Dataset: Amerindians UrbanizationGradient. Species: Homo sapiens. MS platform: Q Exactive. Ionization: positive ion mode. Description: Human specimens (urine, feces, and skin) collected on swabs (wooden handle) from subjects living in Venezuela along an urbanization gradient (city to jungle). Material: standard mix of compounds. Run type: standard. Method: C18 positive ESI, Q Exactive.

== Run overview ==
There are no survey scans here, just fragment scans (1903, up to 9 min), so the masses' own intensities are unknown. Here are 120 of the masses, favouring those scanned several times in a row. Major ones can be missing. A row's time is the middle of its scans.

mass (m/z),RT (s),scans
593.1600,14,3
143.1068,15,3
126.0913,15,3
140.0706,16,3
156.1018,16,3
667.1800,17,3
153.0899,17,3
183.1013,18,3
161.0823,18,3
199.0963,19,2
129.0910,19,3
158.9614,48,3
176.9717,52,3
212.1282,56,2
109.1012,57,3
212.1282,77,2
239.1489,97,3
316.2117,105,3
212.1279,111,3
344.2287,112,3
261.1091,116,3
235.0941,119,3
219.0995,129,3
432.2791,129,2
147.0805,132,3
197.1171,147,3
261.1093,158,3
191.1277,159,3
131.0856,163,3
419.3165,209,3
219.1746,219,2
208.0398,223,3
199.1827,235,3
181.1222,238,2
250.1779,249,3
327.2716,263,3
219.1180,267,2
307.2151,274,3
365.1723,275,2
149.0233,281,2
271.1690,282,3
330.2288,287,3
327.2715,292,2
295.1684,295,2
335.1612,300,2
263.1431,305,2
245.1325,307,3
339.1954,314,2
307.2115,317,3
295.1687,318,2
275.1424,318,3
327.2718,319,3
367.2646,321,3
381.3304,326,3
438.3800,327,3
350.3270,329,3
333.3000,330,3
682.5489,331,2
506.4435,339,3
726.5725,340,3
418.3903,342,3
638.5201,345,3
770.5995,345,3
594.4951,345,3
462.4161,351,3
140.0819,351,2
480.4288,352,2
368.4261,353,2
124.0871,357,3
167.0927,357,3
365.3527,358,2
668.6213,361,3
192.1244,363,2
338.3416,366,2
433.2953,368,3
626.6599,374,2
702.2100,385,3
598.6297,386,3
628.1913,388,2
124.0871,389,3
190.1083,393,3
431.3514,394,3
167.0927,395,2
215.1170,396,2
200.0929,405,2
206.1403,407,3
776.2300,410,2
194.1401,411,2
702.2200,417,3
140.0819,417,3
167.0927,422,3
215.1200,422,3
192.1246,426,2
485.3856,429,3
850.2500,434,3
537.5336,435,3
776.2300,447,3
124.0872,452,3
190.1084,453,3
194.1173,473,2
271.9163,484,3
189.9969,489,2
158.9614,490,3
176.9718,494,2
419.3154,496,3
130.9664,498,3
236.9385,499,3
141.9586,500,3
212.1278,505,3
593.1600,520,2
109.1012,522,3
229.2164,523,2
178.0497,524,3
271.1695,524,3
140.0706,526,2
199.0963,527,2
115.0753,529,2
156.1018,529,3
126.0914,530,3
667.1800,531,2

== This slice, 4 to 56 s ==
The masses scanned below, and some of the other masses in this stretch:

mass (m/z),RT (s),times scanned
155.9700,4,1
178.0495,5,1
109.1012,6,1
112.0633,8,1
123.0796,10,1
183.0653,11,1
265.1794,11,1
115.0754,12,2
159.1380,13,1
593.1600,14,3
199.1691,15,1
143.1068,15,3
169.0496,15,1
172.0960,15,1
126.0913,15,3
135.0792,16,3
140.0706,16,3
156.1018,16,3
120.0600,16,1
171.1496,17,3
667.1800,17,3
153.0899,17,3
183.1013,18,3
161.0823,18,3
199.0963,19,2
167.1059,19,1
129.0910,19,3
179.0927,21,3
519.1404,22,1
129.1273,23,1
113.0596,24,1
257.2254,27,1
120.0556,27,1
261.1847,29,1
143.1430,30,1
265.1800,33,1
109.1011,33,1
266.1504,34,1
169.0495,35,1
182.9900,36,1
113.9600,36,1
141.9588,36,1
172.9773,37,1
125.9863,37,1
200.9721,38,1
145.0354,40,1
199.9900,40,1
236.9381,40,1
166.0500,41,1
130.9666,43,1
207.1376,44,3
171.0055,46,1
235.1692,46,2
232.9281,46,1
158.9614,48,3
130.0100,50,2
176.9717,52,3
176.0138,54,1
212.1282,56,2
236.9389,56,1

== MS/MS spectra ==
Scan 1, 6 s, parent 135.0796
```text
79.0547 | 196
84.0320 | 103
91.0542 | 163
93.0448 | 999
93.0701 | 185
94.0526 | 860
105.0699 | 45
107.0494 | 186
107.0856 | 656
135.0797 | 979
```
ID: Tentative composition C9H11O+. This ion alone may not settle the call.

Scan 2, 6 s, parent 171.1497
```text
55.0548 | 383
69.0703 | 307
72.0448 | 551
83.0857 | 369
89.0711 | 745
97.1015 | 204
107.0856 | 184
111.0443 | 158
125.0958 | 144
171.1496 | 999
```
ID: Fragment formulas: 89.0711 C3H9N2O+, 83.0857 C6H11+, 72.0448 C3H6NO+, 55.0548 C4H7+. C9H19N2O+; most likely C9H18N2O as [M+H]+. No structure assigned.

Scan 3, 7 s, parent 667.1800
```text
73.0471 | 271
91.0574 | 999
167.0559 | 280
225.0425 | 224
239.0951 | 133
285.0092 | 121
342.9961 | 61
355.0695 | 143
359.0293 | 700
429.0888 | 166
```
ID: Likely siloxane background ion.

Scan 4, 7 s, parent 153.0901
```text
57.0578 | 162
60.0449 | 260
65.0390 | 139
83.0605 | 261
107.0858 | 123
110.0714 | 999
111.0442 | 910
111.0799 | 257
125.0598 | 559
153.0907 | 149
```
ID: Tentative composition C9H13O2+.

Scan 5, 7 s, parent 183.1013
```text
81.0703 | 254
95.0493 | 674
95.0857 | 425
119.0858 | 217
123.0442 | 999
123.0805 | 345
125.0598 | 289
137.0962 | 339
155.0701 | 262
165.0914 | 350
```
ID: Ion formula C10H15O3+; adduct and structure open. This scan alone may not settle the call.

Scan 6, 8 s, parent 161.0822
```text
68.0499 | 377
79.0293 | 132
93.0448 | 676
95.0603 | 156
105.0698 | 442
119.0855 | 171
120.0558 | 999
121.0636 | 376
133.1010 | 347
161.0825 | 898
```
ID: Assigned ions: 120.0558 C6H6N3+, 93.0448 C5H5N2+. Tentative composition C8H9N4+.

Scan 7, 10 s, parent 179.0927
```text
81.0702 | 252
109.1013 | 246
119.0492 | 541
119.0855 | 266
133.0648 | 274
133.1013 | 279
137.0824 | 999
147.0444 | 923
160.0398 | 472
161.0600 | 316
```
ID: Tentative composition C8H11N4O+. This scan alone may not settle the call.

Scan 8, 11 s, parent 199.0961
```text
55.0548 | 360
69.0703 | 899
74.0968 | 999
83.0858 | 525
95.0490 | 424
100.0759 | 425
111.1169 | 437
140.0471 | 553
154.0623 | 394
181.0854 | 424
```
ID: Peaks explained: 181.0854 C10H13O3+, 111.1169 C8H15+, 83.0858 C6H11+, 69.0703 C5H9+. C10H15O4+; most likely C10H14O4 as [M+H]+. No structure assigned.

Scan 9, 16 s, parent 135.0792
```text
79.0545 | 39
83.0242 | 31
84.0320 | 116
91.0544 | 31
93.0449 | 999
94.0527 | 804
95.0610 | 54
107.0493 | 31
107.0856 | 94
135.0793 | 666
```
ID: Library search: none. No formula scored well. By mass alone: 107.0856 C8H11+, 95.0610 C5H7N2+, 93.0449 C5H5N2+.

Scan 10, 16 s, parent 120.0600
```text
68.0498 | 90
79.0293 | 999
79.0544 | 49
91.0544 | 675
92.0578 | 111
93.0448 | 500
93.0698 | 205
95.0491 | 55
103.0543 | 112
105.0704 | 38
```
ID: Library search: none. No formula scored well.

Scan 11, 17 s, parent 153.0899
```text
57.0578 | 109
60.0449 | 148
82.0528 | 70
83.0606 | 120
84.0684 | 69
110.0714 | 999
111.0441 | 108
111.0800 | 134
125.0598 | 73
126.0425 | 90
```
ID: C9H13O2+; most likely C9H12O2 as [M+H]+. No structure assigned.

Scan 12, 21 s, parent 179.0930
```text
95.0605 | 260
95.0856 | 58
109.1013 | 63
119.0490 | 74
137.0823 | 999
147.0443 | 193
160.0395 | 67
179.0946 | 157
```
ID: C8H11N4O+; most likely C8H10N4O as [M+H]+. No structure assigned. This scan alone may not settle the call.

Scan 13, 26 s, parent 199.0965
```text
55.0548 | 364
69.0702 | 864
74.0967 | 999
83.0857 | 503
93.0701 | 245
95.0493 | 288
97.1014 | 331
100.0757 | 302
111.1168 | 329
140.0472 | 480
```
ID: Fragments: 111.1168 C8H15+, 97.1014 C7H13+, 95.0493 C6H7O+, 83.0857 C6H11+, 69.0702 C5H9+, 55.0548 C4H7+. C10H15O4+; most likely C10H14O4 as [M+H]+. No structure assigned.

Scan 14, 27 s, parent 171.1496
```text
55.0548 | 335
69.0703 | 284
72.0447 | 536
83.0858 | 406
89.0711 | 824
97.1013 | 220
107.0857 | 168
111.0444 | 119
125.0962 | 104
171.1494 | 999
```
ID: Likely 3-Cyclohexyl-1,1-dimethylurea, CN(C)C(=O)NC1CCCCC1 (C9H18N2O, [M+H]+). This scan alone may not settle the call.
Chance of each structure for C9H18N2O [M+H]+: 3-Cyclohexyl-1,1-dimethylurea, CN(C)C(=O)NC1CCCCC1: 71% | N,N,4,4,6-pentamethyl-5,6-dihydro-1,3-oxazin-2-amine, CC1CC(C)(C)N=C(N(C)C)O1: 5% | none of these: 24%

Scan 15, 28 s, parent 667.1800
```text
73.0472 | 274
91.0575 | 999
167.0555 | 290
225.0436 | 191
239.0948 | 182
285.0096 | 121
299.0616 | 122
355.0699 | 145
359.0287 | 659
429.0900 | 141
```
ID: Likely siloxane background ion.

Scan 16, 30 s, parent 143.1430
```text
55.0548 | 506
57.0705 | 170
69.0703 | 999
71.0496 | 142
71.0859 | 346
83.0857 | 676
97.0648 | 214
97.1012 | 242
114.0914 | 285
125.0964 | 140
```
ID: C9H19O+; most likely C9H18O as [M+H]+. No structure assigned.

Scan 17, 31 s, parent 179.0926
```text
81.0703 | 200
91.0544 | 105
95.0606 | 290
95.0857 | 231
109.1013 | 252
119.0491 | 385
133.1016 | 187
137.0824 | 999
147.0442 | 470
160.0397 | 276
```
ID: C8H11N4O+; most likely C8H10N4O as [M+H]+. No structure assigned. This scan alone may not settle the call.

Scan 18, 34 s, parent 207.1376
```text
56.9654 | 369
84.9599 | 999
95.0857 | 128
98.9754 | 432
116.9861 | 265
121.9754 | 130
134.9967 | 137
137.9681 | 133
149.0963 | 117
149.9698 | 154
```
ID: Tentative composition C13H19O2+. Some main peaks are unassigned, so the spectrum may be mixed.

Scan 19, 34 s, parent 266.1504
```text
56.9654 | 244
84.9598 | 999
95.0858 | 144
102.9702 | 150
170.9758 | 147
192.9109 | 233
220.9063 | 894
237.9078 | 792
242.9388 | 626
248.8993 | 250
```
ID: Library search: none. No formula scored well. By mass alone: 95.0858 C7H11+.

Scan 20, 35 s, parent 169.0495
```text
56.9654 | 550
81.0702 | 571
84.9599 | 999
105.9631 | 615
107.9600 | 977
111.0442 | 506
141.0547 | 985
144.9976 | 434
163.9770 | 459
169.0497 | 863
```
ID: Fragments: 141.0547 C7H9O3+, 111.0442 C6H7O2+, 81.0702 C6H9+. Tentative composition C8H9O4+. Some main peaks are unassigned, so the spectrum may be mixed.

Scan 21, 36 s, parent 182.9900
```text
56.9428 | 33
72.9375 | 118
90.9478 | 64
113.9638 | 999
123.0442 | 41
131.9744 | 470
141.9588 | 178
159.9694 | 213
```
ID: Likely inorganic or metal-containing ion.

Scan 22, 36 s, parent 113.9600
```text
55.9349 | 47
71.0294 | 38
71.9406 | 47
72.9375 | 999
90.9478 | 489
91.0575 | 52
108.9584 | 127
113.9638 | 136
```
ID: Likely inorganic or metal-containing ion.

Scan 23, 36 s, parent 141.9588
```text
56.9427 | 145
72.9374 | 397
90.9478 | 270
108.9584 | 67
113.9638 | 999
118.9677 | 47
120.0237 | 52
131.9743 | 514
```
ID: Likely inorganic or metal-containing ion.

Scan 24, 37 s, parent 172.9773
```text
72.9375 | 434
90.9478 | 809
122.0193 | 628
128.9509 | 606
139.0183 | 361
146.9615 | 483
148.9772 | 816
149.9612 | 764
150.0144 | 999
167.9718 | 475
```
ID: Likely inorganic or metal-containing ion.

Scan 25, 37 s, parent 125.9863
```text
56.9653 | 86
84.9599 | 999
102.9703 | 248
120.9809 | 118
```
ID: Likely calcium adduct ion: CaC3H4NO2+.

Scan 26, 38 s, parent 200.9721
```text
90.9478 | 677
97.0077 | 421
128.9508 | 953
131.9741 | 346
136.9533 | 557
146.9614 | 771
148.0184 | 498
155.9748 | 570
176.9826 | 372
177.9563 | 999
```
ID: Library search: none. No formula scored well.

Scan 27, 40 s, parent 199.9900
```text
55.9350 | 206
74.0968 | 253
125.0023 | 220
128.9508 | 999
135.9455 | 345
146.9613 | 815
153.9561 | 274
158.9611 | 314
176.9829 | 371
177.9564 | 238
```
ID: Likely inorganic or metal-containing ion.

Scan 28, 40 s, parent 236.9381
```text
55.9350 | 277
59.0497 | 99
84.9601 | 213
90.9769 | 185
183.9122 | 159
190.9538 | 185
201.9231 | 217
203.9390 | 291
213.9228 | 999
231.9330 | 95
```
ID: Likely inorganic or metal-containing ion.

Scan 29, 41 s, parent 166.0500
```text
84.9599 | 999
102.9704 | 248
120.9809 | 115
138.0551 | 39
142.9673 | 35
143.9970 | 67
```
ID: Likely calcium adduct ion: CaC2H12N3O3+.

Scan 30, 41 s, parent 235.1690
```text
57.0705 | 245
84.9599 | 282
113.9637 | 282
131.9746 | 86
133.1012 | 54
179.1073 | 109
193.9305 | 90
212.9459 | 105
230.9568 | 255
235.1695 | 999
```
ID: Tentative composition C15H23O2+.

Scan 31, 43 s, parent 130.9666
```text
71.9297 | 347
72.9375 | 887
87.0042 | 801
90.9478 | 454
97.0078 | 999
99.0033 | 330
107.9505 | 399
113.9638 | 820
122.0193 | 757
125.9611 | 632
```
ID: Likely iron adduct ion: FeC2H5NO2+.

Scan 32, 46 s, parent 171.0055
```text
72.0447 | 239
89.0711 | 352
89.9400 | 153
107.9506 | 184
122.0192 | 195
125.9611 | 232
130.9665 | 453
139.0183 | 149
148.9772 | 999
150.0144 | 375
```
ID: Likely inorganic or metal-containing ion.

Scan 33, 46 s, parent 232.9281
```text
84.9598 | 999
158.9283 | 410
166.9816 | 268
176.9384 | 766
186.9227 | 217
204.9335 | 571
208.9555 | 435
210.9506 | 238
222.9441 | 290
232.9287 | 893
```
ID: Likely inorganic or metal-containing ion.

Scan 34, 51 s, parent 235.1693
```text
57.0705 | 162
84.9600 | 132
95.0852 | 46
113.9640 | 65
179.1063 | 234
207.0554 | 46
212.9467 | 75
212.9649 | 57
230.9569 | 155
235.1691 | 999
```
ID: C15H23O2+; most likely C15H22O2 as [M+H]+. No structure assigned.

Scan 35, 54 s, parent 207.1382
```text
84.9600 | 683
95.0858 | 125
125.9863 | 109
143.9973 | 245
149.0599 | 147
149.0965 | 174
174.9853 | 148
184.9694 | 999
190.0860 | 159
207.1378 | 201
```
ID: Tentative composition C13H19O2+. Some main peaks are unassigned, so the spectrum may be mixed.

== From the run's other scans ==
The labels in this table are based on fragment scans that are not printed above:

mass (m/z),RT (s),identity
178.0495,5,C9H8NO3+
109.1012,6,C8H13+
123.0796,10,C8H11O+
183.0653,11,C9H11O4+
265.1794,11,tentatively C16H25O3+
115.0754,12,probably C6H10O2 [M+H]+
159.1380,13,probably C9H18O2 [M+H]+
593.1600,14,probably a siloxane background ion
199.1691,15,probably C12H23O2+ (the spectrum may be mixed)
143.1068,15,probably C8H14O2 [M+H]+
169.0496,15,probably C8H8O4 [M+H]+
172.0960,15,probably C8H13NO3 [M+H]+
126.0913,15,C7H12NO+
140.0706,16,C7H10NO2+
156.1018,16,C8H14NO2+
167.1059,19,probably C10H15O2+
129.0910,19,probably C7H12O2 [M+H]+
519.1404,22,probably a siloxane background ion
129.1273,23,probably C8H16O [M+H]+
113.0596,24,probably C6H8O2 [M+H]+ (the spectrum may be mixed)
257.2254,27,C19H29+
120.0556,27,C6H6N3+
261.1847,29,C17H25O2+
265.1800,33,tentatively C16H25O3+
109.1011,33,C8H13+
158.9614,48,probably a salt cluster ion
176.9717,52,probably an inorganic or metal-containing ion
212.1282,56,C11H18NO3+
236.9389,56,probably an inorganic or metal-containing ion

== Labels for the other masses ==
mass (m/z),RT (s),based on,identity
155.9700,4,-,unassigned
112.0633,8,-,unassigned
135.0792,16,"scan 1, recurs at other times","tentatively C9H11O+ (perhaps background, or a peak's tail)"
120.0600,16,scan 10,unassigned
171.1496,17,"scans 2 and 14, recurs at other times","likely 3-Cyclohexyl-1,1-dimethylurea, C9H18N2O [M+H]+ (perhaps background, or a peak's tail)"
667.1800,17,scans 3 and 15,probably a siloxane background ion
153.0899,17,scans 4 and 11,probably C9H12O2 [M+H]+
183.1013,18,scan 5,probably C10H15O3+
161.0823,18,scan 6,tentatively C8H9N4+
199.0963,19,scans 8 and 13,probably C10H14O4 [M+H]+
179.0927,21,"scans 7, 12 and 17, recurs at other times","probably C8H10N4O [M+H]+ (perhaps background, or a peak's tail)"
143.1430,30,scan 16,probably C9H18O [M+H]+
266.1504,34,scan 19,unassigned
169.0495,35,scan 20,tentatively C8H9O4+ (the spectrum may be mixed)
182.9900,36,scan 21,probably an inorganic or metal-containing ion
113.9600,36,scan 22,probably an inorganic or metal-containing ion
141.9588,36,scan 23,probably an inorganic or metal-containing ion
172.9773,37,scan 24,probably an inorganic or metal-containing ion
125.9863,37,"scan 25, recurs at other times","probably a calcium adduct ion (perhaps background, or a peak's tail)"
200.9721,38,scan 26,unassigned
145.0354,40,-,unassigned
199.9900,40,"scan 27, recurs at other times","probably an inorganic or metal-containing ion (perhaps background, or a peak's tail)"
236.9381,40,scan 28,probably an inorganic or metal-containing ion
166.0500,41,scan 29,probably a calcium adduct ion
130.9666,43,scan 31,probably an iron adduct ion
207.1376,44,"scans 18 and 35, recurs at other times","tentatively C13H19O2+ (the spectrum may be mixed) (perhaps background, or a peak's tail)"
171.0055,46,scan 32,probably an inorganic or metal-containing ion
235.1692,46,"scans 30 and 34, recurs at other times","probably C15H22O2 [M+H]+ (perhaps background, or a peak's tail)"
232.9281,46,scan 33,probably an inorganic or metal-containing ion
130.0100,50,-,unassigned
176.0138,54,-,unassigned